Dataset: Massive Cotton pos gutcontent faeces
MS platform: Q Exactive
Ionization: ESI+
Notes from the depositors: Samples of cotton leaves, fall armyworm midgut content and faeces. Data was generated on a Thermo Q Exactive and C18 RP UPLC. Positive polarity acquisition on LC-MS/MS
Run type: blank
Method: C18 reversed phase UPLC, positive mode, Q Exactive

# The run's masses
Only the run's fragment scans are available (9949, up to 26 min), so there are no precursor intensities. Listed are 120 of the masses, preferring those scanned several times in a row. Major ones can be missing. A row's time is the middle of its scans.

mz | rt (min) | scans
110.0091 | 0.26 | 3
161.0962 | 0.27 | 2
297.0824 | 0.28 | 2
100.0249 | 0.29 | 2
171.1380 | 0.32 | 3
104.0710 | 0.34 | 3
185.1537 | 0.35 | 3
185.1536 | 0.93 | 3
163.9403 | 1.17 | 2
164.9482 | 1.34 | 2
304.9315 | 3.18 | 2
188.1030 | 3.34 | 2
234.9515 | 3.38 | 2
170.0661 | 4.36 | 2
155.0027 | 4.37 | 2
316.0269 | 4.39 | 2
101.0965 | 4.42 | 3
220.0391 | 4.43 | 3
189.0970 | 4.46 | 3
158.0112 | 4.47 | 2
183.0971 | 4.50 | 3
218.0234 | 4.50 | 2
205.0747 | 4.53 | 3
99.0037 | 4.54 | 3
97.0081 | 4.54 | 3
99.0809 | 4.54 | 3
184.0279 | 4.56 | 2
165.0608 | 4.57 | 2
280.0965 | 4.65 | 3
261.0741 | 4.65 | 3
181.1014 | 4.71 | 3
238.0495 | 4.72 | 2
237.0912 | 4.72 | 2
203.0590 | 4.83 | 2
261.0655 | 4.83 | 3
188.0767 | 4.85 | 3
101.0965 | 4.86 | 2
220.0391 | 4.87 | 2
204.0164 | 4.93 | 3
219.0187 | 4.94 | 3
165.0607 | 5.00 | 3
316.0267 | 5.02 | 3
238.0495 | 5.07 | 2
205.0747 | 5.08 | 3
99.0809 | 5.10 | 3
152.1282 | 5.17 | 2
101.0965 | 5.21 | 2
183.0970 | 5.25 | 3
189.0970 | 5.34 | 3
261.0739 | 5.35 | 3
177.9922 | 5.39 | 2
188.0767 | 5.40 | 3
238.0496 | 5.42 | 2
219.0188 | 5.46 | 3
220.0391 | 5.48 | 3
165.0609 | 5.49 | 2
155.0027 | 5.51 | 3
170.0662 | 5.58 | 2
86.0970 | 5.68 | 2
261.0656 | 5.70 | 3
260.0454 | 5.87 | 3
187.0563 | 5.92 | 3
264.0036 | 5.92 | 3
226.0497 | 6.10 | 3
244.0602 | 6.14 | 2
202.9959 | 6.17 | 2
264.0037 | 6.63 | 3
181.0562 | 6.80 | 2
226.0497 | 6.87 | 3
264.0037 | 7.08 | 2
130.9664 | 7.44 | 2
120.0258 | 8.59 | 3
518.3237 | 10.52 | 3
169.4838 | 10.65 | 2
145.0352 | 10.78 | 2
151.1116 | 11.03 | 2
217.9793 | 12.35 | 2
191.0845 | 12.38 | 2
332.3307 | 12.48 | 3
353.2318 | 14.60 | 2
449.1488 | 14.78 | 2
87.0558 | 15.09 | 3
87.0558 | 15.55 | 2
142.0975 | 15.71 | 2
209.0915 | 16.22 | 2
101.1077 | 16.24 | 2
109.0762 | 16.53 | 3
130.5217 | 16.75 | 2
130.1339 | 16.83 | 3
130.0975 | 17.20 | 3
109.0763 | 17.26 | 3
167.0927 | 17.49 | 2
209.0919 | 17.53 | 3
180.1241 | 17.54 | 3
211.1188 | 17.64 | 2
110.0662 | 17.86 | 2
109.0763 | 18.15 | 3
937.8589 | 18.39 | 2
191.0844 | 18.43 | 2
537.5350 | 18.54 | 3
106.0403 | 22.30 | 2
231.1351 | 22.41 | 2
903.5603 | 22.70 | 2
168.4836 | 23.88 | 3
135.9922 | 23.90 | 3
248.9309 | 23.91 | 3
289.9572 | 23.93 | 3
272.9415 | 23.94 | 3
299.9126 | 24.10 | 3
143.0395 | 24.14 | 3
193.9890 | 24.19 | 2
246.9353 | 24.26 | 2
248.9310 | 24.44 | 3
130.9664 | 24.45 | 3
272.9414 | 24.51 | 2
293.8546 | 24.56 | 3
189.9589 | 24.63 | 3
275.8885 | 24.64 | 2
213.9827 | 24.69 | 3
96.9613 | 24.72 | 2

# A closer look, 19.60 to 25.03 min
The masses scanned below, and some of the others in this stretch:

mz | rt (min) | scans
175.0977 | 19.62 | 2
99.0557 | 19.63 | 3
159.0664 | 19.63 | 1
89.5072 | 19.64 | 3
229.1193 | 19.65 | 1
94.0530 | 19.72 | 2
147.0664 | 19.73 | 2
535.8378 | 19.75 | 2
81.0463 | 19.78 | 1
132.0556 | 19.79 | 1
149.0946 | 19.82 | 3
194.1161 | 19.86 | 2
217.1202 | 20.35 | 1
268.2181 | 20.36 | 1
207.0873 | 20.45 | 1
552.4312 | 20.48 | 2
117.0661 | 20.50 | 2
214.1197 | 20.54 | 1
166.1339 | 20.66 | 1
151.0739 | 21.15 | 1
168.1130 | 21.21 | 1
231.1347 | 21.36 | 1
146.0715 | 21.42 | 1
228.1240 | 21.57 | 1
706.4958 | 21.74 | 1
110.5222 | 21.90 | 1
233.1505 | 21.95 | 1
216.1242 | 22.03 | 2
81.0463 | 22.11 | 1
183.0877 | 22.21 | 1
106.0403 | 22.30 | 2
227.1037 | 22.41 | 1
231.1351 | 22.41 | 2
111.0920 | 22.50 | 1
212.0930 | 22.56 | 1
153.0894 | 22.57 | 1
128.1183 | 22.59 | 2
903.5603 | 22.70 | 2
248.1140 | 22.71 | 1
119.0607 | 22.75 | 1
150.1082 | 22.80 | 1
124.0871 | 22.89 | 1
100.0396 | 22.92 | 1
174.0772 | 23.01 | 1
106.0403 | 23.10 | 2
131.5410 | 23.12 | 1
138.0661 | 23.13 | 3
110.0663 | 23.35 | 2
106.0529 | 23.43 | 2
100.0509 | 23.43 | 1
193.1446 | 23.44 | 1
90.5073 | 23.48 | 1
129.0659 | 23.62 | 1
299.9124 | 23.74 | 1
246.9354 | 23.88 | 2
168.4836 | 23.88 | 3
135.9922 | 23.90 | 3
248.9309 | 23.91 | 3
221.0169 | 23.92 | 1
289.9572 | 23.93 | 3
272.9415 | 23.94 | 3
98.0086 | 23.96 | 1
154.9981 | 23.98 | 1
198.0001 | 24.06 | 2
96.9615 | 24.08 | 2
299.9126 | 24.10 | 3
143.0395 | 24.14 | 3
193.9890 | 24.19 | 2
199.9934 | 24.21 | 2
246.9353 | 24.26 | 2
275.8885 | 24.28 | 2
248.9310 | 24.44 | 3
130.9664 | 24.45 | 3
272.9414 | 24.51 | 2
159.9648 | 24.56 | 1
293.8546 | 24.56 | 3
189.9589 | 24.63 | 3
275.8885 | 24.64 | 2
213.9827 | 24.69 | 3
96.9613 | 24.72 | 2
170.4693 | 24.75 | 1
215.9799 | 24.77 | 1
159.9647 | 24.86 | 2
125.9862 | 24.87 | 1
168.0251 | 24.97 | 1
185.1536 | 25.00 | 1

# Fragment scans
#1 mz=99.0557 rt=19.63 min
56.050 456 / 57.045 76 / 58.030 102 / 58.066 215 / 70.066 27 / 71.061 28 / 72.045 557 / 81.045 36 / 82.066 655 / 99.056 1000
C4H7N2O+; most likely C4H6N2O as [M+H]+. No structure assigned.
Fragment ions: 99.056 C4H7N2O+ (precursor); 81.045 C4H5N2+ (loss of H2O); 72.045 C3H6NO+ (loss of HCN); 71.061 C3H7N2+ (loss of CO); 58.030 C2H4NO+ (loss of C2H3N); 57.045 C2H5N2+ (loss of C2H2O); 56.050 C3H6N+ (loss of HNCO)

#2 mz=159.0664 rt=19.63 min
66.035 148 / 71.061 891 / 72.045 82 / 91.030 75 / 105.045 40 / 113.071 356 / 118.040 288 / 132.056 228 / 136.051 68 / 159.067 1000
Ion formula C8H7N4+; adduct and structure open.

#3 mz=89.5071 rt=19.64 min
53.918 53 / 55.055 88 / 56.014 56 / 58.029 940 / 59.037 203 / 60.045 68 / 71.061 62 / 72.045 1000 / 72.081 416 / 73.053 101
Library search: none. Formula: undetermined.

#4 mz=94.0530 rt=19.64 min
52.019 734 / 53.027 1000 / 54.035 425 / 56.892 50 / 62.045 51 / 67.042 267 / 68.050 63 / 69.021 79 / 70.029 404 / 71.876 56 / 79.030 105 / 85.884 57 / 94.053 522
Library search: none. Formula: undetermined. Precursor loses HCN to 67.042. Low-mass fragments fit 79.030 C4H3N2+, 54.035 C3H4N+, 52.019 C3H2N+.

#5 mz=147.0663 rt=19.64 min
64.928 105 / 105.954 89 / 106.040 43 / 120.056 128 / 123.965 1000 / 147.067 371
Ion formula C7H7N4+; adduct and structure open. This scan alone may not settle the call. Much of the strong signal is not assigned to this ion.

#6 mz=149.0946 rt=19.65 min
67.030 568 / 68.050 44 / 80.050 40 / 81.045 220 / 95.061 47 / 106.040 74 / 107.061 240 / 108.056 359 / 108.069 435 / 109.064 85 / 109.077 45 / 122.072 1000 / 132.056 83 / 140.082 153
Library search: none. Formula: undetermined. Low-mass fragments fit 122.072 C6H8N3+, 108.056 C5H6N3+, 107.061 C6H7N2+, 106.040 C5H4N3+, 81.045 C4H5N2+.

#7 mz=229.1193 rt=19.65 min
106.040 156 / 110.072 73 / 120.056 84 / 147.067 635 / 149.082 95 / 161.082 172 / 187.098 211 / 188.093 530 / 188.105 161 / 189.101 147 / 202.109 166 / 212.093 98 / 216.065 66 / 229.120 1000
Ion formula probably C11H13N6+.
Fragment ions: 229.120 C11H13N6+ (precursor); 212.093 C11H10N5+ (loss of NH3); 202.109 C10H12N5+ (loss of HCN); 189.101 C9H11N5+•; 188.093 C9H10N5+ (loss of C2H3N); 187.098 C10H11N4+ (loss of CH2N2); 161.082 C8H9N4+ (loss of C3H4N2); 149.082 C7H9N4+ (loss of C4H4N2); 147.067 C7H7N4+ (loss of C4H6N2); 120.056 C6H6N3+; 110.072 C5H8N3+; 106.040 C5H4N3+

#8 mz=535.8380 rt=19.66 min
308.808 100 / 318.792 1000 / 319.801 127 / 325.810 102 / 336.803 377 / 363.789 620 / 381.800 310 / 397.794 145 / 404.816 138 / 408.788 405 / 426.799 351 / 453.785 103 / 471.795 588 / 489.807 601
Likely inorganic or metal-containing ion.

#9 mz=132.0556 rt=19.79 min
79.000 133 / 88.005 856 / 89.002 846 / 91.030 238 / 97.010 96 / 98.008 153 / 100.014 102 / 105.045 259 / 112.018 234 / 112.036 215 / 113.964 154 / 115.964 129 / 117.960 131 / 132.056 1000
Ion formula C7H6N3+; adduct and structure open. May be an in-source fragment.

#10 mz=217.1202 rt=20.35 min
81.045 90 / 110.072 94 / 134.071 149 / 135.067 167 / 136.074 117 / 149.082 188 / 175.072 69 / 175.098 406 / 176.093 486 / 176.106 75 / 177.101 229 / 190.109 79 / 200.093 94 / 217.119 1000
Ion formula probably C10H13N6+.
Fragment ions: 217.119 C10H13N6+ (precursor); 200.093 C10H10N5+ (loss of NH3); 190.109 C9H12N5+ (loss of HCN); 177.101 C8H11N5+•; 176.106 C9H12N4+•; 176.093 C8H10N5+ (loss of C2H3N); 175.098 C9H11N4+ (loss of CH2N2); 175.072 C7H7N6+ (loss of C3H6); 149.082 C7H9N4+ (loss of C3H4N2); 136.074 C6H8N4+•; 135.067 C6H7N4+ (loss of C4H6N2); 134.071 C7H8N3+ (loss of C3H5N3); 110.072 C5H8N3+; 81.045 C4H5N2+

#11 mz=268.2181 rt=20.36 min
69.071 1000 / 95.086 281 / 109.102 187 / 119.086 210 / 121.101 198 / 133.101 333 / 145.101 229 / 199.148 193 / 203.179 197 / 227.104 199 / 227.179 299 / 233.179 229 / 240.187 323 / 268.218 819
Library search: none. Formula: undetermined. Precursor loses C2H4 to 240.187.

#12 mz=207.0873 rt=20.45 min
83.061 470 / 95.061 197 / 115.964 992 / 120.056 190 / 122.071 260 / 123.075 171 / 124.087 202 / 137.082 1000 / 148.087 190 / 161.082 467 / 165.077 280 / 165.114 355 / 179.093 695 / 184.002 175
Ion formula C9H11N4O2+; adduct and structure open. This ion alone may not settle the call.
Fragment ions: 179.093 C8H11N4O+ (loss of CO); 165.077 C7H9N4O+ (loss of C2H2O); 161.082 C8H9N4+ (loss of CH2O2); 148.087 C8H10N3+ (loss of CHNO2); 137.082 C6H9N4+ (loss of C3H2O2); 124.087 C6H10N3+ (loss of C3HNO2); 122.071 C6H8N3+ (loss of C3H3NO2); 120.056 C6H6N3+ (loss of C3H5NO2); 95.061 C5H7N2+; 83.061 C4H7N2+

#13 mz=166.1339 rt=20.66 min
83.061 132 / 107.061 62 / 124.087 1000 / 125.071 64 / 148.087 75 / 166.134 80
C9H16N3+; most likely C9H15N3 as [M+H]+. No structure assigned.
Fragment ions: 166.134 C9H16N3+ (precursor); 124.087 C6H10N3+ (loss of C3H6); 107.061 C6H7N2+ (loss of C3H9N); 83.061 C4H7N2+ (loss of C5H9N)

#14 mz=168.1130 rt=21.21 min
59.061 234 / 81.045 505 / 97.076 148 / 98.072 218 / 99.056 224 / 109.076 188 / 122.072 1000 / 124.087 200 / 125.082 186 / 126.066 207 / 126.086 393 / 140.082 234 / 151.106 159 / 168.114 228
C8H14N3O+; most likely C8H13N3O as [M+H]+. No structure assigned.
Fragment ions: 168.114 C8H14N3O+ (precursor); 140.082 C6H10N3O+ (loss of C2H4); 126.066 C5H8N3O+ (loss of C3H6); 124.087 C6H10N3+ (loss of C2H4O); 122.072 C6H8N3+ (loss of C2H6O); 109.076 C6H9N2+ (loss of C2H5NO); 99.056 C4H7N2O+ (loss of C4H7N); 98.072 C4H8N3+ (loss of C4H6O); 97.076 C5H9N2+ (loss of C3H5NO); 81.045 C4H5N2+ (loss of C4H9NO); 59.061 C2H7N2+
Candidates for C8H13N3O [M+H]+, with the chance of each: 0.38 5-(ethoxymethyl)-2-methylpyrimidin-4-amine, CCOCc1cnc(C)nc1N; 0.62 something else

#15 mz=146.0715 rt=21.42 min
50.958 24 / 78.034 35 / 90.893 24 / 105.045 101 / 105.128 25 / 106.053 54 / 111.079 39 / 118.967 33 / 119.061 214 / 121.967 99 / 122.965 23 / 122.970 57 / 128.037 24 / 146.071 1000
Ion formula C8H8N3+; adduct and structure open.
Fragment ions: 146.071 C8H8N3+ (precursor); 119.061 C7H7N2+ (loss of HCN); 106.053 C6H6N2+•; 105.045 C6H5N2+ (loss of C2H3N); 78.034 C5H4N+ (loss of C3H4N2)

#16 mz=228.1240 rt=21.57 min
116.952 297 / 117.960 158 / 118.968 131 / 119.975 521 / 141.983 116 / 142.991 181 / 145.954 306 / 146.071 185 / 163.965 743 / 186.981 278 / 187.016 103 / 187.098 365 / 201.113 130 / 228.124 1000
Ion formula probably C12H14N5+. This ion alone may not settle the call. Much of the strong signal is not assigned to this ion.

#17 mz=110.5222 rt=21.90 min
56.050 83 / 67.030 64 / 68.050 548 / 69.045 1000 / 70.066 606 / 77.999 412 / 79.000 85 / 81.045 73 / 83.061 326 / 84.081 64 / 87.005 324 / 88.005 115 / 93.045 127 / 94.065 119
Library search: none. Formula: undetermined.

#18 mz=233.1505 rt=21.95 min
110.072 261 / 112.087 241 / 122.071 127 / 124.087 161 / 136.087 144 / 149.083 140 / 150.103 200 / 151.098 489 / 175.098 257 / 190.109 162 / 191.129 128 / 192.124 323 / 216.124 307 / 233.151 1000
Ion formula probably C11H17N6+. This ion alone may not settle the call.
Fragment ions: 233.151 C11H17N6+ (precursor); 216.124 C11H14N5+ (loss of NH3); 192.124 C9H14N5+ (loss of C2H3N); 191.129 C10H15N4+ (loss of CH2N2); 190.109 C9H12N5+ (loss of C2H5N); 175.098 C9H11N4+ (loss of C2H6N2); 151.098 C7H11N4+ (loss of C4H6N2); 150.103 C8H12N3+ (loss of C3H5N3); 149.083 C7H9N4+ (loss of C4H8N2); 136.087 C7H10N3+ (loss of C4H7N3); 124.087 C6H10N3+; 122.071 C6H8N3+; 112.087 C5H10N3+; 110.072 C5H8N3+

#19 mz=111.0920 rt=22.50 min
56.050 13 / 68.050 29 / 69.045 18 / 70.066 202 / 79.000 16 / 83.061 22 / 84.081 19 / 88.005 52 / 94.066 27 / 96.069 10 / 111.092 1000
Ion formula C6H11N2+; adduct and structure open.
Fragment ions: 111.092 C6H11N2+ (precursor); 94.066 C6H8N+ (loss of NH3); 84.081 C5H10N+ (loss of HCN); 83.061 C4H7N2+ (loss of C2H4); 70.066 C4H8N+ (loss of C2H3N); 69.045 C3H5N2+ (loss of C3H6); 68.050 C4H6N+ (loss of C2H5N); 56.050 C3H6N+ (loss of C3H5N)

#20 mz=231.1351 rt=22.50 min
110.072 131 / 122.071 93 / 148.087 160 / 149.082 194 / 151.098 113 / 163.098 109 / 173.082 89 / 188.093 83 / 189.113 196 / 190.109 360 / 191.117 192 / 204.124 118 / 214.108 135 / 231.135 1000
Ion formula C11H15N6+; adduct and structure open. This ion alone may not settle the call.
Fragment ions: 231.135 C11H15N6+ (precursor); 191.117 C9H13N5+•; 190.109 C9H12N5+ (loss of C2H3N); 189.113 C10H13N4+ (loss of CH2N2); 173.082 C9H9N4+ (loss of C2H6N2); 163.098 C8H11N4+ (loss of C3H4N2); 151.098 C7H11N4+ (loss of C4H4N2); 149.082 C7H9N4+ (loss of C4H6N2); 148.087 C8H10N3+ (loss of C3H5N3); 122.071 C6H8N3+; 110.072 C5H8N3+

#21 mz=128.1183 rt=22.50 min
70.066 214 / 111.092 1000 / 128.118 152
Ion formula C6H14N3+; adduct and structure open.
Fragment ions: 128.118 C6H14N3+ (precursor); 111.092 C6H11N2+ (loss of NH3); 70.066 C4H8N+ (loss of C2H6N2)
Candidates for C6H13N3 [M+H]+, with the chance of each: 0.12 (2-methyl-1,4,5,6-tetrahydropyrimidin-6-yl)methanamine, CC1=NCCC(CN)N1; 0.06 3-(3-aminopropylamino)propanenitrile, N#CCCNCCCN; 0.82 something else

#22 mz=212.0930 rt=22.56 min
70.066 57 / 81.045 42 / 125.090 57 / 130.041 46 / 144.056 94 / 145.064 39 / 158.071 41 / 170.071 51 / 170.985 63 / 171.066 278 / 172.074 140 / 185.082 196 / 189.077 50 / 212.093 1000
Ion formula C11H10N5+; adduct and structure open.
Fragment ions: 212.093 C11H10N5+ (precursor); 185.082 C10H9N4+ (loss of HCN); 172.074 C9H8N4+•; 171.066 C9H7N4+ (loss of C2H3N); 170.071 C10H8N3+ (loss of CH2N2); 158.071 C9H8N3+ (loss of C2H2N2); 145.064 C8H7N3+•; 144.056 C8H6N3+ (loss of C3H4N2); 130.041 C7H4N3+ (loss of C4H6N2); 81.045 C4H5N2+

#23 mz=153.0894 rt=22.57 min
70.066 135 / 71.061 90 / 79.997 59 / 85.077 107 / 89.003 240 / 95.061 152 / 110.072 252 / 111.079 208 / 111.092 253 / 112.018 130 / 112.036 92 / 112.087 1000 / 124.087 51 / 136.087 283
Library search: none. Formula: undetermined. Precursor loses C2H2O to 111.079. Low-mass fragments fit 136.087 C7H10N3+, 124.087 C6H10N3+, 112.087 C5H10N3+, 111.092 C6H11N2+, 110.072 C5H8N3+, 95.061 C5H7N2+, 85.077 C4H9N2+.

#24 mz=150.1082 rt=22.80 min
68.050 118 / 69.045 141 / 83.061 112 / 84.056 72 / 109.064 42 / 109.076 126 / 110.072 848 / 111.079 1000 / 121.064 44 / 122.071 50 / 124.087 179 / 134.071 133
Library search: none. Formula: undetermined.

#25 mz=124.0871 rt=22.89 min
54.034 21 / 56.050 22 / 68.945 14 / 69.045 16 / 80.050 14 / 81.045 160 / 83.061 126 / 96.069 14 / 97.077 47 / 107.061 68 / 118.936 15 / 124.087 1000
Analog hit: 5-methylcytosine | Cc1cnc(=O)[nH]c1N | [M+H]+ | delta -1.9793 | +CH2 -O. 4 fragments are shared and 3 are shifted. So [M+H]+ of C6H9N3. The link is tentative.
Fragment ions: 124.087 C6H10N3+ (precursor); 107.061 C6H7N2+ (loss of NH3); 83.061 C4H7N2+ (loss of C2H3N); 81.045 C4H5N2+ (loss of C2H5N); 80.050 C5H6N+ (loss of CH4N2); 69.045 C3H5N2+ (loss of C3H5N); 56.050 C3H6N+ (loss of C3H4N2); 54.034 C3H4N+ (loss of C3H6N2)

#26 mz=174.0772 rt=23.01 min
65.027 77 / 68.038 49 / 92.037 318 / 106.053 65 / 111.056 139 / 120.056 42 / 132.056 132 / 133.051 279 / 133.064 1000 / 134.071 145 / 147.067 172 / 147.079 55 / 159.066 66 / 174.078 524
Ion formula C8H8N5+; adduct and structure open.
Fragment ions: 174.078 C8H8N5+ (precursor); 147.067 C7H7N4+ (loss of HCN); 134.071 C7H8N3+ (loss of CN2); 133.064 C7H7N3+•; 133.051 C6H5N4+ (loss of C2H3N); 132.056 C7H6N3+ (loss of CH2N2); 120.056 C6H6N3+ (loss of C2H2N2); 92.037 C5H4N2+•

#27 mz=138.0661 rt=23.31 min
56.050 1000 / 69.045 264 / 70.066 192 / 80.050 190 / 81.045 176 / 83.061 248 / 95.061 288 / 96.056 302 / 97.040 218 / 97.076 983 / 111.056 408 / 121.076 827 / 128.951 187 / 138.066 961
Ion formula C6H8N3O+; adduct and structure open.
Fragment ions: 138.066 C6H8N3O+ (precursor); 111.056 C5H7N2O+ (loss of HCN); 97.040 C4H5N2O+ (loss of C2H3N); 96.056 C4H6N3+ (loss of C2H2O); 95.061 C5H7N2+ (loss of HNCO); 83.061 C4H7N2+ (loss of C2HNO); 81.045 C4H5N2+ (loss of C2H3NO); 80.050 C5H6N+ (loss of CH2N2O); 70.066 C4H8N+ (loss of C2N2O); 69.045 C3H5N2+ (loss of C3H3NO); 56.050 C3H6N+ (loss of C3H2N2O)

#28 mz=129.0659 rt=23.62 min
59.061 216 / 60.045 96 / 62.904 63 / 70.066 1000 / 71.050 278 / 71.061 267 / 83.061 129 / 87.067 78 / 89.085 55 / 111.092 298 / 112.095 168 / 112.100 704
C5H9N2O2+; most likely C5H8N2O2 as [M+H]+. No structure assigned.
Fragment ions: 83.061 C4H7N2+ (loss of CH2O2); 71.061 C3H7N2+ (loss of C2H2O2); 71.050 C4H7O+ (loss of CH2N2O); 70.066 C4H8N+ (loss of CHNO2); 60.045 C2H6NO+ (loss of C3H3NO); 59.061 C2H7N2+ (loss of C3H2O2)

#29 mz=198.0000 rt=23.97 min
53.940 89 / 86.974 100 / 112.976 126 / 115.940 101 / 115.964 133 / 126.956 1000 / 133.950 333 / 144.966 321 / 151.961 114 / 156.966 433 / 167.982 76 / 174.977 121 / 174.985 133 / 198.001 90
Likely inorganic or metal-containing ion.

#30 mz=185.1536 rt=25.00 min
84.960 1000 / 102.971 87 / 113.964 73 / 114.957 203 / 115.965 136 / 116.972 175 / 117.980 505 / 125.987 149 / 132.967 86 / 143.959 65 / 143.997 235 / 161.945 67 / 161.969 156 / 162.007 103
Likely inorganic or metal-containing ion.

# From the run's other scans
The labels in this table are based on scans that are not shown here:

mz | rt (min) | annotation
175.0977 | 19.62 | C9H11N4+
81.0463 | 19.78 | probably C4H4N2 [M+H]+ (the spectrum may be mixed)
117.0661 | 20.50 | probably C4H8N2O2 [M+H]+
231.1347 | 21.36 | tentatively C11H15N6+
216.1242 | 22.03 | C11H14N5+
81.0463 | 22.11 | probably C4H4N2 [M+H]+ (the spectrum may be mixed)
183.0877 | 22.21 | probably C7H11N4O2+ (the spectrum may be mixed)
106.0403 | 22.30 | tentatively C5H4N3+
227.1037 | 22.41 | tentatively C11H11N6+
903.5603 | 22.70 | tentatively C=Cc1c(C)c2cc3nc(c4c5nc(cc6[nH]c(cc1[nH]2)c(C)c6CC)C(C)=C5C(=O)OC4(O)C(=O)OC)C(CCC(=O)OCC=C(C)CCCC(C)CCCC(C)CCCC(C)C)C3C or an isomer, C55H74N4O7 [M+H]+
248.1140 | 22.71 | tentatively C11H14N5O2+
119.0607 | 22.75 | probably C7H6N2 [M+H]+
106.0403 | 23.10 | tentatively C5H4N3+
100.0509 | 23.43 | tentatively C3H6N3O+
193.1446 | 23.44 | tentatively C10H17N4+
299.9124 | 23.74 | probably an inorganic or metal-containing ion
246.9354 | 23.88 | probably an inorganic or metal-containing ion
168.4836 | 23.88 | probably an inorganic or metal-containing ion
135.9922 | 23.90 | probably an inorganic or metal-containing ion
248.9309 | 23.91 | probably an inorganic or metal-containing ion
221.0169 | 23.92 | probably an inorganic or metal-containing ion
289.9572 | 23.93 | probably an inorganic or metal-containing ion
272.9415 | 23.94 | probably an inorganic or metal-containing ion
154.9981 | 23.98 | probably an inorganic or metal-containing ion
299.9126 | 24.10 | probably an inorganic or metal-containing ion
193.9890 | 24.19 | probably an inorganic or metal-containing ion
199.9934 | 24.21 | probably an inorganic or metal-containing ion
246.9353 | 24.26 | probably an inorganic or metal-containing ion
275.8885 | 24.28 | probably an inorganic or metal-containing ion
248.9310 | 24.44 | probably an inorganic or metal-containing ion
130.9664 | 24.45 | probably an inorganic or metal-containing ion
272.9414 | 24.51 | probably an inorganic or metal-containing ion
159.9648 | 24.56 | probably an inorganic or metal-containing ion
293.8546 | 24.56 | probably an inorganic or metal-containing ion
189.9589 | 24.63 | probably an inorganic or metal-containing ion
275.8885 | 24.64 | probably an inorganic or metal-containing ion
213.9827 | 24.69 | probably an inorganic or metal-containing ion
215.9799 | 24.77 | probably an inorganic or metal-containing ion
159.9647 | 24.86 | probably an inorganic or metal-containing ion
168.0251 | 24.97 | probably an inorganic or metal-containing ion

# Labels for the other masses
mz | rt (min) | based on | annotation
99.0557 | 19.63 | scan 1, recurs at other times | probably C4H6N2O [M+H]+ (perhaps background, or a peak's tail)
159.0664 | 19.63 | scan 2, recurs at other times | probably C8H7N4+ (perhaps background, or a peak's tail)
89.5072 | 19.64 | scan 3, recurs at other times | unknown (perhaps background, or a peak's tail)
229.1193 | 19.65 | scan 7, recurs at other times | tentatively C11H13N6+ (perhaps background, or a peak's tail)
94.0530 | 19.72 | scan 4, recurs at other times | unknown (perhaps background, or a peak's tail)
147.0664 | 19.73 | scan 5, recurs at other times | probably C7H7N4+ (the spectrum may be mixed) (perhaps background, or a peak's tail)
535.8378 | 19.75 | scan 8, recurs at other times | probably an inorganic or metal-containing ion (perhaps background, or a peak's tail)
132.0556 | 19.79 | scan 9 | probably C7H6N3+
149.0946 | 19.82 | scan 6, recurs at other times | unknown (perhaps background, or a peak's tail)
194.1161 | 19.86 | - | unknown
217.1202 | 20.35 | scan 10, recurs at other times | tentatively C10H13N6+ (perhaps background, or a peak's tail)
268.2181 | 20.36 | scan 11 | unknown
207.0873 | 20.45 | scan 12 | probably C9H11N4O2+
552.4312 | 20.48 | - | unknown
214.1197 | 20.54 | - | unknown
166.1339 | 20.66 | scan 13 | probably C9H15N3 [M+H]+
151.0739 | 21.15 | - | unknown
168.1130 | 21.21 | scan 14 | probably C8H13N3O [M+H]+
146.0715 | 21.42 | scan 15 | C8H8N3+
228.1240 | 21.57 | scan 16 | tentatively C12H14N5+ (the spectrum may be mixed)
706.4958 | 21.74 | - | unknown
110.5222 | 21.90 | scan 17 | unknown
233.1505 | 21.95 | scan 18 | tentatively C11H17N6+
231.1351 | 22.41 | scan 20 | probably C11H15N6+
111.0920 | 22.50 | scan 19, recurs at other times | C6H11N2+ (perhaps background, or a peak's tail)
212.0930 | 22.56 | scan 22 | C11H10N5+
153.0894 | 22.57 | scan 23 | unknown
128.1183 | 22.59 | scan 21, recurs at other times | C6H14N3+ (perhaps background, or a peak's tail)
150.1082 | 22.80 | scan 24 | unknown
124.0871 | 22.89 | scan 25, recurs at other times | probably C6H9N3 [M+H]+ (perhaps background, or a peak's tail)
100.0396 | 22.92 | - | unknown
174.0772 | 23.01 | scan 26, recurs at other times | C8H8N5+ (perhaps background, or a peak's tail)
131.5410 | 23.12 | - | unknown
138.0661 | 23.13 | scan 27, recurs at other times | C6H8N3O+ (perhaps background, or a peak's tail)
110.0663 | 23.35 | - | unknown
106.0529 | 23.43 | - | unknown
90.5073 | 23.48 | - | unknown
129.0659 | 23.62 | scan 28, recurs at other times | probably C5H8N2O2 [M+H]+ (perhaps background, or a peak's tail)
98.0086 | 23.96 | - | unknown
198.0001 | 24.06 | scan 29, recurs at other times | probably an inorganic or metal-containing ion (perhaps background, or a peak's tail)
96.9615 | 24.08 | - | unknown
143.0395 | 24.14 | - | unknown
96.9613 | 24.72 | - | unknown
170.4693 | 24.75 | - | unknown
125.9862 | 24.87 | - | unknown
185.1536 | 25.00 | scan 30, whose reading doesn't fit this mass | unknown